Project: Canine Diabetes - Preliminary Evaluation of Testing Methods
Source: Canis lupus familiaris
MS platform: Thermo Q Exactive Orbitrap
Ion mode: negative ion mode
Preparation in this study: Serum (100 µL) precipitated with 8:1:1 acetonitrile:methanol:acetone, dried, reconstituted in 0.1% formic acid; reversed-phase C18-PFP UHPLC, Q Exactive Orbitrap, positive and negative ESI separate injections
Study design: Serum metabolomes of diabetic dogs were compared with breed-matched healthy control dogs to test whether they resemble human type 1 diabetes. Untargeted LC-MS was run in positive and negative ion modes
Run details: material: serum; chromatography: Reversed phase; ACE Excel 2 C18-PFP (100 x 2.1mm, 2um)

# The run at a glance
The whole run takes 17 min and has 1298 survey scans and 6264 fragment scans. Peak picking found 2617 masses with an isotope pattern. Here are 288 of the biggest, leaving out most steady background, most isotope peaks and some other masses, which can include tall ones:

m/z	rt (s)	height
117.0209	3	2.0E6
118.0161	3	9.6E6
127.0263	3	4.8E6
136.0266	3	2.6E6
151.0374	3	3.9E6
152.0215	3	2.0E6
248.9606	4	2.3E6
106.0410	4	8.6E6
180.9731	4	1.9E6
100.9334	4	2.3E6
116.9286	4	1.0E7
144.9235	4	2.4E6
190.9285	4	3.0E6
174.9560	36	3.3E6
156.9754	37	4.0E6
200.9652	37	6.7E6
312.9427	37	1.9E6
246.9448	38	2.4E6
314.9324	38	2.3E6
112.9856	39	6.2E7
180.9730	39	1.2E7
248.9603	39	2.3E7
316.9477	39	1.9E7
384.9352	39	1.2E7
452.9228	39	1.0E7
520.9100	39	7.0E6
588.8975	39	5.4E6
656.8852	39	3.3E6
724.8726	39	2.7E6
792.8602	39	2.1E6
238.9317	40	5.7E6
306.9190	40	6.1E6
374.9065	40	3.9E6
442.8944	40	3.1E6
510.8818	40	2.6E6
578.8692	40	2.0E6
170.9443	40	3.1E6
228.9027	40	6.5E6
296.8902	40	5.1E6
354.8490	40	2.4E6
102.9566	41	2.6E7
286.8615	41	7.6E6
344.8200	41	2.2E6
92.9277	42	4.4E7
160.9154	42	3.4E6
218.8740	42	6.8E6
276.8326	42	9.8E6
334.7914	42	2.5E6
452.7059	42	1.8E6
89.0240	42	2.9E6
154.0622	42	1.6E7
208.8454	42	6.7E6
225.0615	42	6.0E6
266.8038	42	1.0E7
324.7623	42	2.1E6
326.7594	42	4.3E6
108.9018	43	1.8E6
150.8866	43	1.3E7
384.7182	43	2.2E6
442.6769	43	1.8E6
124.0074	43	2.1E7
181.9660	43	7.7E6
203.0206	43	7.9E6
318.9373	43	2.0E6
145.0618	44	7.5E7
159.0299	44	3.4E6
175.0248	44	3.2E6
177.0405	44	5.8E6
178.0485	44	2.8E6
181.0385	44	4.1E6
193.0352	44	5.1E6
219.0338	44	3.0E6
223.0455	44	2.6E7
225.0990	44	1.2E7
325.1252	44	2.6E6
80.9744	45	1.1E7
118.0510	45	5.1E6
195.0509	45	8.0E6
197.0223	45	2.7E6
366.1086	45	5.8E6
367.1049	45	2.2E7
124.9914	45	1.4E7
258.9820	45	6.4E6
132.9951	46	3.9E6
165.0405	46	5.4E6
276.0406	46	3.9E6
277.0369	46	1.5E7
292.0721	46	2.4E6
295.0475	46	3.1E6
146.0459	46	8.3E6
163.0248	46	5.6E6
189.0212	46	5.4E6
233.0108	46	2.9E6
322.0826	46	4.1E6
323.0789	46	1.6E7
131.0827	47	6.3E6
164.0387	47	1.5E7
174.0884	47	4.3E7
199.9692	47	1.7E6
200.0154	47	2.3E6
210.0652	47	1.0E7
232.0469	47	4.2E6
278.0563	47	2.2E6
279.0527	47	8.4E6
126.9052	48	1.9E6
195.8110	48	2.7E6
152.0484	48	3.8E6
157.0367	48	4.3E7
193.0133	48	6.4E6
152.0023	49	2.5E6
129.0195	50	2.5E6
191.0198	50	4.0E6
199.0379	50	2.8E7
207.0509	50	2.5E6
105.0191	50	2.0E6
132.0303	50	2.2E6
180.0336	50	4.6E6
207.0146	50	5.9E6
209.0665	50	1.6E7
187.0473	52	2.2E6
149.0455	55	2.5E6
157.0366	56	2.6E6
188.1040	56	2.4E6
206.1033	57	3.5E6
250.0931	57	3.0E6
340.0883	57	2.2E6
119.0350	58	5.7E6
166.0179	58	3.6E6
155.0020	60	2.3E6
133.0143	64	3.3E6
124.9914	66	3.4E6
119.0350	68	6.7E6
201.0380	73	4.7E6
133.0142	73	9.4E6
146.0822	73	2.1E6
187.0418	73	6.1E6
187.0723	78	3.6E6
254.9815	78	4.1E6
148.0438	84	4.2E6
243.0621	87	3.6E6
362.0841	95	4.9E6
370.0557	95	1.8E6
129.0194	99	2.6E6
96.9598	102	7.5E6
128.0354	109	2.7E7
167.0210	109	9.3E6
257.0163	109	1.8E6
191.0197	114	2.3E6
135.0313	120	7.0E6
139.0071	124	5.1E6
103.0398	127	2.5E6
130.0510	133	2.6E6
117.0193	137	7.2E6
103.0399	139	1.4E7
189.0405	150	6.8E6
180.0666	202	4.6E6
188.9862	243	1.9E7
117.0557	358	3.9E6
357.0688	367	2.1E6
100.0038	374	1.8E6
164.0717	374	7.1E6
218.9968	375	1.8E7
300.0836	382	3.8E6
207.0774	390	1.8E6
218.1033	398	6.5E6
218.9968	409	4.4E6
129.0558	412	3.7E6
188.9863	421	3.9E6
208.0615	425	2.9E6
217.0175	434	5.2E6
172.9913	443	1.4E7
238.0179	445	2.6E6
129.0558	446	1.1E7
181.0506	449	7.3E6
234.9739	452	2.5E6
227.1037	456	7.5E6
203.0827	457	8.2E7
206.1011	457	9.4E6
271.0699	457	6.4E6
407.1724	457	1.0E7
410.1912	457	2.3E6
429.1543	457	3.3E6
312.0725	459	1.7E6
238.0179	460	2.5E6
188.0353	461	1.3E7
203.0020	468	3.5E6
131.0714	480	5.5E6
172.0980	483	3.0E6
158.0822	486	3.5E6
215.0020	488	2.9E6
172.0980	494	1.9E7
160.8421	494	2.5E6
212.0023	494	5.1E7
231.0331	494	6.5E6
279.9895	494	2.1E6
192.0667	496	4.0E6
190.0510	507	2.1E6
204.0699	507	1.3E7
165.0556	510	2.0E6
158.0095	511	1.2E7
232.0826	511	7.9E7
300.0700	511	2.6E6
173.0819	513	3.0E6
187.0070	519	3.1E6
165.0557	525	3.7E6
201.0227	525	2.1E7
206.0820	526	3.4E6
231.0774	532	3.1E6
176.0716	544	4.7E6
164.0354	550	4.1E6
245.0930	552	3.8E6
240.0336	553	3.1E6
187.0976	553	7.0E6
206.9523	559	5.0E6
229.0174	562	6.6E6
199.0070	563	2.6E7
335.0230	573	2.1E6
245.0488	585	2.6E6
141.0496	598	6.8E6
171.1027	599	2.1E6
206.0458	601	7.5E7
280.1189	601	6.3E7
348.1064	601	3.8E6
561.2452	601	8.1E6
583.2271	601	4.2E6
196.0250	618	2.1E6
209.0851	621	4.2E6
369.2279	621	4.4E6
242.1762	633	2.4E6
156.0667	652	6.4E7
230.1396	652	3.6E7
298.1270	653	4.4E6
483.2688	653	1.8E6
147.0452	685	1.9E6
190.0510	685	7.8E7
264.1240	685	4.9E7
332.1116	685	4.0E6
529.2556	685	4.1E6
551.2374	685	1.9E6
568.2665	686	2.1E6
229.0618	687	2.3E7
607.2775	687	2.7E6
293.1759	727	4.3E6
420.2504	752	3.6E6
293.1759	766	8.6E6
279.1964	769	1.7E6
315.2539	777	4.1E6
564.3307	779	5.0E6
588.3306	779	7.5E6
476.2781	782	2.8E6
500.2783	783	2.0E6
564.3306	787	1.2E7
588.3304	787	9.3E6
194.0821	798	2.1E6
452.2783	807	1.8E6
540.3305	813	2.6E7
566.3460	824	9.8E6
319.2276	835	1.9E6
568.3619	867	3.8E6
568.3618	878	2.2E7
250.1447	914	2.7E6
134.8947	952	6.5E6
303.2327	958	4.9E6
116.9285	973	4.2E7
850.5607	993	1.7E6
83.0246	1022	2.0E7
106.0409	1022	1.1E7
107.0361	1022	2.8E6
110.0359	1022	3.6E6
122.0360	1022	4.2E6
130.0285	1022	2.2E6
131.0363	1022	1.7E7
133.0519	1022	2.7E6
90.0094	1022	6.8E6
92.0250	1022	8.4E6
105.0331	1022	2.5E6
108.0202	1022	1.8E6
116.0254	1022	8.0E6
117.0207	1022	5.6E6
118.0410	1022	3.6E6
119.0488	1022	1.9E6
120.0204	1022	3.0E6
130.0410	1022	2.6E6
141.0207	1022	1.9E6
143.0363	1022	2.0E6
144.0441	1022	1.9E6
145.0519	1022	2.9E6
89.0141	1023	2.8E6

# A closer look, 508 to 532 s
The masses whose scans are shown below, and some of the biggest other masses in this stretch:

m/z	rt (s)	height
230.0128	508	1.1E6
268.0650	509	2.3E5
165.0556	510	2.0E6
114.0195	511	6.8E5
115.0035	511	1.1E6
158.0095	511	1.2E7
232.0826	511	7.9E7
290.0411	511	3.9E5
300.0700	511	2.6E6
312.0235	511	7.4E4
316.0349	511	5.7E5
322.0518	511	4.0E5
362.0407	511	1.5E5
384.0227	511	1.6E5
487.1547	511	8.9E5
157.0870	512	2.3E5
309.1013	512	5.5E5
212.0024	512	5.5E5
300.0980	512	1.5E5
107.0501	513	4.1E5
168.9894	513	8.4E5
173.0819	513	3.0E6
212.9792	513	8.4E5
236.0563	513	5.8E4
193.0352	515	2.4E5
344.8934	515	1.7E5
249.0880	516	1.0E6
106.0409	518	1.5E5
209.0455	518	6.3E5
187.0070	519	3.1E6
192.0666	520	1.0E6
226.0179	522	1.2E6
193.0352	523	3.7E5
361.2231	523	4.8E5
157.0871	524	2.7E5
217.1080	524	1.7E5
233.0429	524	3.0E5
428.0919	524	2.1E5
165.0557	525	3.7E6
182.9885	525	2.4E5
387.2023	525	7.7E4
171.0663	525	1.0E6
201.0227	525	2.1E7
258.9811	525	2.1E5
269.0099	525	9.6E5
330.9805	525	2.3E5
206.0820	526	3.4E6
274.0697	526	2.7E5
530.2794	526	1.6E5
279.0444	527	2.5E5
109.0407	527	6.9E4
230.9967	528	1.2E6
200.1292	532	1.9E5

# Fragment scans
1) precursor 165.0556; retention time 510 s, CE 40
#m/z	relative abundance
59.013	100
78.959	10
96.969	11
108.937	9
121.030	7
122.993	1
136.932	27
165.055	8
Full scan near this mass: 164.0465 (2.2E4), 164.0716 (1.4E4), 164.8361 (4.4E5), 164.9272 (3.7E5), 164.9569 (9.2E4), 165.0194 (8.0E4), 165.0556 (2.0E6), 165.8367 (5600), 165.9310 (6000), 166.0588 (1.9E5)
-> Ion formula C9H9O3-; adduct and structure open. (p = 0.99).
Peak formulas, by exact mass: 59.013 C2H3O2-; 121.030 C7H5O2- loss of C2H4O; 165.055 C9H9O3- precursor

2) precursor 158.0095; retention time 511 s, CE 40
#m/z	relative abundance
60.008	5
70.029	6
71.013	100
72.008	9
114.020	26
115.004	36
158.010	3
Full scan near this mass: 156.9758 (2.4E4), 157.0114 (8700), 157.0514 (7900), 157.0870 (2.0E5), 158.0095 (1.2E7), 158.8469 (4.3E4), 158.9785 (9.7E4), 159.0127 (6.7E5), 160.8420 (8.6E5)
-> Ion C5H4NO5-, likely [M-H]- of C5H5NO5; structure open. (p = 0.97).
Chance of each structure for C5H5NO5 [M-H]-: 14% 2-(2,5-dioxo-1,3-oxazolidin-4-yl)acetic acid, O=C(O)CC1NC(=O)OC1=O; 13% O=C1CC(C(=O)O)NC(=O)O1 (in silico); 10% 2-isocyanatobutanedioic acid, O=C=NC(CC(=O)O)C(=O)O; 5% [(3S)-2,5-dioxooxolan-3-yl]carbamic acid, O=C(O)NC1CC(=O)OC1=O; 4% 5-amino-1,3-dioxepane-2,4,7-trione, NC1CC(=O)OC(=O)OC1=O; 54% none of these
Peak formulas, by exact mass: 60.008 CH2NO2- loss of C4H2O3; 70.029 C3H4NO- loss of C2O4; 71.013 C3H3O2- loss of C2HNO3; 72.008 C2H2NO2- loss of C3H2O3; 114.020 C4H4NO3- loss of CO2; 115.004 C4H3O4- loss of HNCO; 158.010 C5H4NO5- precursor

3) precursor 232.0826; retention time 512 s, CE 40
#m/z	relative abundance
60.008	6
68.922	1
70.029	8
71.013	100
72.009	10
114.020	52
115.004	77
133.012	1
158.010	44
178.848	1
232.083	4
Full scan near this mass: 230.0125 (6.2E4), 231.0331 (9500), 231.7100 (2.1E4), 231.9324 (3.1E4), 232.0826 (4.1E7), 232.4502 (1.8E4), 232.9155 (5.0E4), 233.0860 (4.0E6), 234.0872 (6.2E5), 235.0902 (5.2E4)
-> Ion C9H14NO6-, likely [M-H]- of C9H15NO6; structure open. (p = 1.00).
Chance of each structure for C9H15NO6 [M-H]-: 39% Nalpha-(tert-butoxycarbonyl)-l-aspartic acid, CC(C)(C)OC(=O)NC(CC(=O)O)C(=O)O; 61% none of these
Peak formulas, by exact mass: 60.008 CH2NO2-; 70.029 C3H4NO-; 71.013 C3H3O2-; 72.009 C2H2NO2-; 114.020 C4H4NO3-; 115.004 C4H3O4-; 158.010 C5H4NO5- loss of C4H10O; 232.083 C9H14NO6- precursor

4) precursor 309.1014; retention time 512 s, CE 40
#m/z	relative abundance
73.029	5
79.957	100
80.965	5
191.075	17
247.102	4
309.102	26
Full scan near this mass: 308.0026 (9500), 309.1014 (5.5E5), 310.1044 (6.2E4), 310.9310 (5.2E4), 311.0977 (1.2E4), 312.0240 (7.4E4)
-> Ion C12H21O7S-, likely [M-H]- of C12H22O7S; structure open. (p = 0.99).
Peak formulas, by exact mass: 73.029 C3H5O2-; 80.965 HO3S-; 191.075 C8H15O3S-; 309.102 C12H21O7S- precursor

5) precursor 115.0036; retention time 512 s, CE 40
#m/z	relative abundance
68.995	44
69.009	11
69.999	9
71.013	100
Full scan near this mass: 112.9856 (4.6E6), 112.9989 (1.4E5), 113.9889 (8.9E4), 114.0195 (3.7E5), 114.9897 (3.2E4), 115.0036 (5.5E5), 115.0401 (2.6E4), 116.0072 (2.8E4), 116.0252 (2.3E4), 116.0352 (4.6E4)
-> Appears at about the same time as scan 2, whose fragments include this mass, so it may be a piece broken off in the ion source. Going by this scan only: Ion formula C4H3O4-; adduct and structure open. (p = 1.00).
Peak formulas, by exact mass: 71.013 C3H3O2- loss of CO2

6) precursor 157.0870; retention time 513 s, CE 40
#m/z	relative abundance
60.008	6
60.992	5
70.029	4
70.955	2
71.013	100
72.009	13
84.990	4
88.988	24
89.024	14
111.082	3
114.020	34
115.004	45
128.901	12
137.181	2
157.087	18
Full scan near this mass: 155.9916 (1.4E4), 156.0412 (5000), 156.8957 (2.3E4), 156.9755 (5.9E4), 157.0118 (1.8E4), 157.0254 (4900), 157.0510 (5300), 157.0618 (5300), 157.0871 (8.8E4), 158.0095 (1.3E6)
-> Tentative composition C8H13O3-. The spectrum may be mixed.

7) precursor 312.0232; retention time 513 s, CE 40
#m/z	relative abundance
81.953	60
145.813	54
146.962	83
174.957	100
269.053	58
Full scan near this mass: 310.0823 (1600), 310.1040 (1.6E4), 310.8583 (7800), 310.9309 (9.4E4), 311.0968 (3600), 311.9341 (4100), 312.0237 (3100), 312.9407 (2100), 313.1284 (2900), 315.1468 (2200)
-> Likely inorganic or metal-containing ion. (p = 0.65) The spectrum may be mixed.

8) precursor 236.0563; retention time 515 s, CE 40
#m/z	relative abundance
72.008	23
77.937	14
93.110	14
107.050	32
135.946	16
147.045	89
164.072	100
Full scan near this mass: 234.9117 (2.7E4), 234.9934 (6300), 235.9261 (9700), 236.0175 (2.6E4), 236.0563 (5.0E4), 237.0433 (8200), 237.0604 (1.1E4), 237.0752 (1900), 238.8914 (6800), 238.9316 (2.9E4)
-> Ion formula C11H10NO5-; adduct and structure open. (p = 1.00). Class: Carboxylic acids and derivatives.
Peak formulas, by exact mass: 72.008 C2H2NO2-; 107.050 C7H7O-; 147.045 C9H7O2- loss of C2H3NO3; 164.072 C9H10NO2- loss of C2O3

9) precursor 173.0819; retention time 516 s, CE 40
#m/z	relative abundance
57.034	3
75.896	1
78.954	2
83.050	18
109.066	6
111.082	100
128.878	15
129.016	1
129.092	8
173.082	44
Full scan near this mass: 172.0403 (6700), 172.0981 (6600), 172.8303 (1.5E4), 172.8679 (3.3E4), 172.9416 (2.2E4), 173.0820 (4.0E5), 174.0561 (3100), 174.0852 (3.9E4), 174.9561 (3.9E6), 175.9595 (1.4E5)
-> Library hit: Suberic acid; C8H14O4; [M-H]-; C(CCCCC(=O)O)CC(=O)O. Lipid shorthand: FA 8:1;O2. Class: Fatty Acyls.
Peak formulas, by exact mass: 57.034 C3H5O-; 83.050 C5H7O- loss of C3H6O3; 109.066 C7H9O- loss of CH2O2 + H2O; 111.082 C7H11O- loss of CH2O3; 129.092 C7H13O2- loss of CO2; 173.082 C8H13O4- precursor

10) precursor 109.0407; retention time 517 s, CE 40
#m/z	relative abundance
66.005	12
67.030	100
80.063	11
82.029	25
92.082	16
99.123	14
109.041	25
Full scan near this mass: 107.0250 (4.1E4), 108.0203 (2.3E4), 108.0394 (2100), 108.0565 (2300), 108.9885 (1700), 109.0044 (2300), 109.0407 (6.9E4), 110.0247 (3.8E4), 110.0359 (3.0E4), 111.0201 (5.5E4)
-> Ion C5H5N2O-, likely [M-H]- of C5H6N2O; structure open. (p = 0.96).
Chance of each structure for C5H6N2O [M-H]-: 43% N-[(Z)-2-cyanoethenyl]acetamide, CC(=O)NC=CC#N; 8% N-(1-cyanoethenyl)acetamide, C=C(C#N)NC(C)=O; 49% none of these
Peak formulas, by exact mass: 67.030 C3H3N2- loss of C2H2O; 82.029 C4H4NO- loss of HCN; 109.041 C5H5N2O- precursor

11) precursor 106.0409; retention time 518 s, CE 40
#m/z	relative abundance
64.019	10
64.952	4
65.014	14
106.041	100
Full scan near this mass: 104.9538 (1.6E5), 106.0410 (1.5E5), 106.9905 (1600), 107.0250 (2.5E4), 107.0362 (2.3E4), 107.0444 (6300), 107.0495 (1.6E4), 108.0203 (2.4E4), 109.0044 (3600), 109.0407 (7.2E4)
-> Ion C5H4N3-, likely [M-H]- of C5H5N3; structure open. (p = 0.92).
Chance of each structure for C5H5N3 [M-H]-: 14% 5H-imidazo[1,2-b]pyrazole, c1cn2[nH]ccc2n1; 86% none of these
Peak formulas, by exact mass: 64.019 C4H2N- loss of CH2N2; 65.014 C3HN2- loss of C2H3N; 106.041 C5H4N3- precursor

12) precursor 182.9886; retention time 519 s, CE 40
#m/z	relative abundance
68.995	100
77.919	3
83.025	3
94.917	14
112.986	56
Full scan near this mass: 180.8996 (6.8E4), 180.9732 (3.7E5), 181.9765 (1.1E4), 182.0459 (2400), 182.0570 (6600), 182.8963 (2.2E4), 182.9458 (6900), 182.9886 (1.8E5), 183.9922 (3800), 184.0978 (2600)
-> Ion formula C3HF6O2-; adduct and structure open. (p = 0.99).
Peak formulas, by exact mass: 68.995 CF3-; 112.986 C2F3O2- loss of CHF3

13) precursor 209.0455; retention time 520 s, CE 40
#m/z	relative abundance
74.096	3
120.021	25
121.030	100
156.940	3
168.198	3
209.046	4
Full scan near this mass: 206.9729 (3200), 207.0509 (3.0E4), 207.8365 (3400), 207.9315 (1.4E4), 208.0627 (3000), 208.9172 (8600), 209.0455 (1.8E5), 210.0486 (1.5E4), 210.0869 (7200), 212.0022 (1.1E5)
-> Ion C10H9O5-, likely [M-H]- of C10H10O5; structure open. (p = 0.87).
Peak formulas, by exact mass: 120.021 C7H4O2-•; 121.030 C7H5O2- loss of C3H4O3; 209.046 C10H9O5- precursor

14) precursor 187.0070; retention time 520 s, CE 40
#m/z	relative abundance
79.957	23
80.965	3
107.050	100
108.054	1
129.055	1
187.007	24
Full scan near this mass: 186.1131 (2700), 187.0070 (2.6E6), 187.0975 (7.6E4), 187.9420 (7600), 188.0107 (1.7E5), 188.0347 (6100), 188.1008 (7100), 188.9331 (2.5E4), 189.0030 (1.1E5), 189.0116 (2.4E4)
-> Ion formula C7H7O4S-; adduct and structure open. (p = 1.00). Class: Organic sulfuric acids and derivatives.
Peak formulas, by exact mass: 107.050 C7H7O- loss of SO3; 187.007 C7H7O4S- precursor

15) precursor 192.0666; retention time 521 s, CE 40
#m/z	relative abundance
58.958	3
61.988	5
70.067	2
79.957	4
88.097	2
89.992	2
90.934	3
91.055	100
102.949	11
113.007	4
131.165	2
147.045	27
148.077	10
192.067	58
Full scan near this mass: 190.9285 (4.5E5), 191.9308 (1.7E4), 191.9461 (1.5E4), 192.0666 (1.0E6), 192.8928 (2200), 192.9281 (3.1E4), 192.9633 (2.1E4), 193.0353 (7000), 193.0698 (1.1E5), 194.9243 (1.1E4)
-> Ion C10H10NO3-, likely [M-H]- of C10H11NO3; structure open. (p = 0.97). Class: Carboxylic acids and derivatives.
Chance of each structure for C10H11NO3 [M-H]-: 38% N-Formyl-phenylalanine, O=CNC(Cc1ccccc1)C(=O)O; 10% (1-formamido-2-phenylethyl) formate, O=CNC(Cc1ccccc1)OC=O; 52% none of these
Peak formulas, by exact mass: 91.055 C7H7-; 147.045 C9H7O2- loss of CH3NO; 148.077 C9H10NO- loss of CO2; 192.067 C10H10NO3- precursor

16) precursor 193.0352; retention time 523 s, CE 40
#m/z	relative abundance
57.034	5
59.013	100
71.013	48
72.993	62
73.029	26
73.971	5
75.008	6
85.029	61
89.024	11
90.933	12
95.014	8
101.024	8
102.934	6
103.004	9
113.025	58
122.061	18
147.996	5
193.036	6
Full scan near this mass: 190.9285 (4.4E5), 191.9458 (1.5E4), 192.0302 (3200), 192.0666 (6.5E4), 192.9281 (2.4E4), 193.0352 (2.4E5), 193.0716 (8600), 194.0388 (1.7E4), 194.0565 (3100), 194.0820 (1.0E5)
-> Tentatively 2,3,4,5-tetrahydroxy-6-oxohexanoic acid, O=CC(O)C(O)C(O)C(O)C(=O)O or a related isomer (C6H10O7, [M-H]-). (p = 0.65). Class: Organooxygen compounds.
Chance of each structure for C6H10O7 [M-H]-: 50% 2,3,4,5-tetrahydroxy-6-oxohexanoic acid, O=CC(O)C(O)C(O)C(O)C(=O)O; 14% Glucuronic acid, O=C(O)C1OC(O)C(O)C(O)C1O; 36% none of these
Peak formulas, by exact mass: 57.034 C3H5O-; 59.013 C2H3O2-; 71.013 C3H3O2-; 72.993 C2HO3-; 73.029 C3H5O2-; 75.008 C2H3O3-; 85.029 C4H5O2-; 89.024 C3H5O3-; 95.014 C5H3O2-; 101.024 C4H5O3- loss of C2H4O4; 103.004 C3H3O4- loss of C3H6O3; 113.025 C5H5O3- loss of CH4O4; 193.036 C6H9O7- precursor

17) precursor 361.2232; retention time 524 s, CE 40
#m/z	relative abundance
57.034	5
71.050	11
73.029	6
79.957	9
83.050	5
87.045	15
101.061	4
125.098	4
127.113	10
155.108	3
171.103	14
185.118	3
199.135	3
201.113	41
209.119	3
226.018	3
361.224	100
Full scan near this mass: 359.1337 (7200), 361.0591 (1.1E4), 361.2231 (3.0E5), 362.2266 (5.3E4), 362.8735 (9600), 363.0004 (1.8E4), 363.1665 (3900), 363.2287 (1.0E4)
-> Ion C18H33O7-, likely [M-H]- of C18H34O7; structure open. (p = 0.97).
Peak formulas, by exact mass: 57.034 C3H5O-; 71.050 C4H7O-; 73.029 C3H5O2-; 83.050 C5H7O-; 87.045 C4H7O2-; 101.061 C5H9O2-; 125.098 C8H13O-; 127.113 C8H15O-; 155.108 C9H15O2-; 171.103 C9H15O3-; 185.118 C10H17O3-; 201.113 C10H17O4-; 361.224 C18H33O7- precursor

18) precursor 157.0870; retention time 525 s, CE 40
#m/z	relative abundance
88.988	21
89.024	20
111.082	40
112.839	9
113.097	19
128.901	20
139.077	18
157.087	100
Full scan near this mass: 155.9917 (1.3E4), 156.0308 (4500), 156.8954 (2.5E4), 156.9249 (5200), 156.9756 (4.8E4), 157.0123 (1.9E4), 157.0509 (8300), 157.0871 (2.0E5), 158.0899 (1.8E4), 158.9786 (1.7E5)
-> Ion formula C8H13O3-; adduct and structure open. (p = 0.99).
Peak formulas, by exact mass: 89.024 C3H5O3- loss of C5H8; 111.082 C7H11O- loss of CH2O2; 113.097 C7H13O- loss of CO2; 139.077 C8H11O2- loss of H2O; 157.087 C8H13O3- precursor

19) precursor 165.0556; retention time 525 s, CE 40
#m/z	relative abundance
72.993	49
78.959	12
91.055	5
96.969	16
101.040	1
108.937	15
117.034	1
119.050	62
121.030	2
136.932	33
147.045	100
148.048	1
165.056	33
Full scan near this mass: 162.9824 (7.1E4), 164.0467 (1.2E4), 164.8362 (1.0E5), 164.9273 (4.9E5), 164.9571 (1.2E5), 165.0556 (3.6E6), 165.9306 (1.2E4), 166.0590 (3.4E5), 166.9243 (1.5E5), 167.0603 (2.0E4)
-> Neutral formula C9H10O3 ([M-H]-); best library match 3-phenyllactic acid, SMILES O=C(O)C(O)Cc1ccccc1. Class: Phenylpropanoids and polyketides > Phenylpropanoic acids.
Peak formulas, by exact mass: 72.993 C2HO3- loss of C7H8; 91.055 C7H7- from *Cc1ccccc1; 101.040 C8H5- loss of CH2O2 + H2O; 117.034 C8H5O- loss of CH4O2; 119.050 C8H7O- loss of CH2O2; 147.045 C9H7O2- loss of H2O; 165.056 C9H9O3- precursor

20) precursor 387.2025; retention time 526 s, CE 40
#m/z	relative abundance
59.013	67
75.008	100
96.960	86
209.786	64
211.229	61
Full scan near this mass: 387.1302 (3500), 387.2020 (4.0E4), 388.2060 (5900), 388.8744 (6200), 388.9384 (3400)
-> Tentative composition C19H31O8-. Much of the strong signal is not assigned to this ion.

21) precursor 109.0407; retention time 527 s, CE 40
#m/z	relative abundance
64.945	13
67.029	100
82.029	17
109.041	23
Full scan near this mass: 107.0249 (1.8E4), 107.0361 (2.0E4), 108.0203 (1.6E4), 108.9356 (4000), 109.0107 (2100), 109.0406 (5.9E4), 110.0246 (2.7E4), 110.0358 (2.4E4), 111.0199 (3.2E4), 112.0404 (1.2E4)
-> Ion C5H5N2O-, likely [M-H]- of C5H6N2O; structure open. (p = 0.97).
Chance of each structure for C5H6N2O [M-H]-: 43% N-[(Z)-2-cyanoethenyl]acetamide, CC(=O)NC=CC#N; 8% N-(1-cyanoethenyl)acetamide, C=C(C#N)NC(C)=O; 49% none of these
Peak formulas, by exact mass: 67.029 C3H3N2- loss of C2H2O; 82.029 C4H4NO- loss of HCN; 109.041 C5H5N2O- precursor

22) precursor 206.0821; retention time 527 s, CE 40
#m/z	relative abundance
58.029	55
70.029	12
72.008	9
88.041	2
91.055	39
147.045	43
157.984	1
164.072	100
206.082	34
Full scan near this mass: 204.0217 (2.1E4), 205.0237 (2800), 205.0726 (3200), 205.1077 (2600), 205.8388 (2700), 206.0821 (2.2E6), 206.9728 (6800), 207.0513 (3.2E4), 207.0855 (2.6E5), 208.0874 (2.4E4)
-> Neutral formula C11H13NO3 ([M-H]-); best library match N-acetylphenylalanine, SMILES c1ccc(CC(NC(C)=O)C(=O)O)cc1. Class: Organic acids and derivatives / Carboxylic acids and derivatives.
Peak formulas, by exact mass: 58.029 C2H4NO-; 70.029 C3H4NO-; 72.008 C2H2NO2-; 91.055 C7H7- from *Cc1ccccc1; 147.045 C9H7O2- from *C(Cc1ccccc1)C(=O)O; 164.072 C9H10NO2- loss of C2H2O; 206.082 C11H12NO3- precursor

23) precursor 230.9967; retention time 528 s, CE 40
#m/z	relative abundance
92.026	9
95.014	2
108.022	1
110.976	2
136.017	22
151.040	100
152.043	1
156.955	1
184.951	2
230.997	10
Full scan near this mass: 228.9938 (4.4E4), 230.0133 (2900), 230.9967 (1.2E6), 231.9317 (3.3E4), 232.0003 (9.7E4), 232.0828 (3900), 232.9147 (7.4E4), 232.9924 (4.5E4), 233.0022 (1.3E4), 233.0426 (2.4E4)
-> Ion C8H7O6S-, likely [M-H]- of C8H8O6S; structure open. (p = 1.00).
Chance of each structure for C8H8O6S [M-H]-: 49% methyl-4-hydroxybenzoate O-sulfate, COC(=O)c1ccc(OS(=O)(=O)O)cc1; 4% Vanillin-4-sulfate, COc1cc(C=O)ccc1OS(=O)(=O)O; 3% COC(=O)c1cccc(OS(=O)(=O)O)c1 (in silico); 44% none of these
Peak formulas, by exact mass: 136.017 C7H4O3-•; 151.040 C8H7O3- loss of SO3; 230.997 C8H7O6S- precursor

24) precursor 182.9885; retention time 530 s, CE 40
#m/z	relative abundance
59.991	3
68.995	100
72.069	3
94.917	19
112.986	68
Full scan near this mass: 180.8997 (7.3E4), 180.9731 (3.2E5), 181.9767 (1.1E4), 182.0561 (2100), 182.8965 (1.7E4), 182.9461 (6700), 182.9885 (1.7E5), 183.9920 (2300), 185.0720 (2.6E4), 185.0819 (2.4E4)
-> Ion formula C3HF6O2-; adduct and structure open. (p = 0.99). Class: Organooxygen compounds.
Peak formulas, by exact mass: 68.995 CF3-; 112.986 C2F3O2- loss of CHF3

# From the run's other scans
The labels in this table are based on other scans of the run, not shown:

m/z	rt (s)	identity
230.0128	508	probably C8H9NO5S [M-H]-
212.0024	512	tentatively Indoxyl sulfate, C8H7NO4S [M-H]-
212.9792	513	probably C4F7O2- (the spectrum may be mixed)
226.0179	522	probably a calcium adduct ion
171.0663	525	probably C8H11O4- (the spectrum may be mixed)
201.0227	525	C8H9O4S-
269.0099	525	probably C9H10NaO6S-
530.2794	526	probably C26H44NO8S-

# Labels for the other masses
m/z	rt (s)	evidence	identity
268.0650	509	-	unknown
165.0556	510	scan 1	C9H9O3-
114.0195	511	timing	probably an in-source fragment of the molecule that gives 232.0826 (C9H15NO6)
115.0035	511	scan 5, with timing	C4H3O4-, probably an in-source fragment of the molecule that gives 232.0826 (C9H15NO6)
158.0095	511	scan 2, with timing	C5H4NO5-, probably an in-source fragment of the molecule that gives 232.0826 (C9H15NO6)
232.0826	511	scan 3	probably C9H15NO6 [M-H]-
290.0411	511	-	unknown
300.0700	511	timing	probably [M-H+HCOONa]- of the molecule that gives 232.0826 (C9H15NO6)
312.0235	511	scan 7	probably an inorganic or metal-containing ion
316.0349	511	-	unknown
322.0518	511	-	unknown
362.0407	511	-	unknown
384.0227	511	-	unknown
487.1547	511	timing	probably [2M+Na-2H]- of the molecule that gives 232.0826 (C9H15NO6)
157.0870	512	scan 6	tentatively C8H13O3- (the spectrum may be mixed)
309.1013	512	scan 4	probably C12H22O7S [M-H]-
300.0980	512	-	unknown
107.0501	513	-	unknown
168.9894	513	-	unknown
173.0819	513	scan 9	putatively Suberic acid, C8H14O4 [M-H]-
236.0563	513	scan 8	C11H10NO5-
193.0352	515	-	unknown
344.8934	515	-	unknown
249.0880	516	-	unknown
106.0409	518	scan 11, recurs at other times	probably C5H5N3 [M-H]- (perhaps background, or a peak's tail)
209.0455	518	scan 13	probably C10H10O5 [M-H]-
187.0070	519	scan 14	C7H7O4S-
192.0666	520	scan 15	probably C10H11NO3 [M-H]-
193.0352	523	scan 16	tentatively 2,3,4,5-tetrahydroxy-6-oxohexanoic acid or an isomer, C6H10O7 [M-H]-
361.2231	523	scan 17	probably C18H34O7 [M-H]-
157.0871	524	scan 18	C8H13O3-
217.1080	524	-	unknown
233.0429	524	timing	probably [M-H+HCOONa]- of the molecule that gives 165.0557 (putatively 3-phenyllactic acid)
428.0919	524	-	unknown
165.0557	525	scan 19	putatively 3-phenyllactic acid, C9H10O3 [M-H]-
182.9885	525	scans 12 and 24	C3HF6O2-
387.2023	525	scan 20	tentatively C19H31O8- (the spectrum may be mixed)
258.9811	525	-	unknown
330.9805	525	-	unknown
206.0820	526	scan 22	putatively N-acetylphenylalanine, C11H13NO3 [M-H]-
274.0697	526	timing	probably [M-H+HCOONa]- of the molecule that gives 206.0820 (putatively N-acetylphenylalanine)
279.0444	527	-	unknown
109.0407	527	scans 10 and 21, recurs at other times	probably C5H6N2O [M-H]- (perhaps background, or a peak's tail)
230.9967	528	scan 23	probably C8H8O6S [M-H]-
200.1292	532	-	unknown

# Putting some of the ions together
- At 511 s, 6 masses probably come from one molecule, C9H15NO6: 232.0826 [M-H]-, 300.0700 [M-H+HCOONa]-, 487.1547 [2M+Na-2H]-, 114.0195 fragment, 115.0035 fragment and 158.0095 fragment.
- At 525 s, 2 masses probably come from one molecule, putatively 3-phenyllactic acid (C9H10O3): 165.0557 [M-H]- and 233.0429 [M-H+HCOONa]-.
- At 526 s, 2 masses probably come from one molecule, putatively N-acetylphenylalanine (C11H13NO3): 206.0820 [M-H]- and 274.0697 [M-H+HCOONa]-.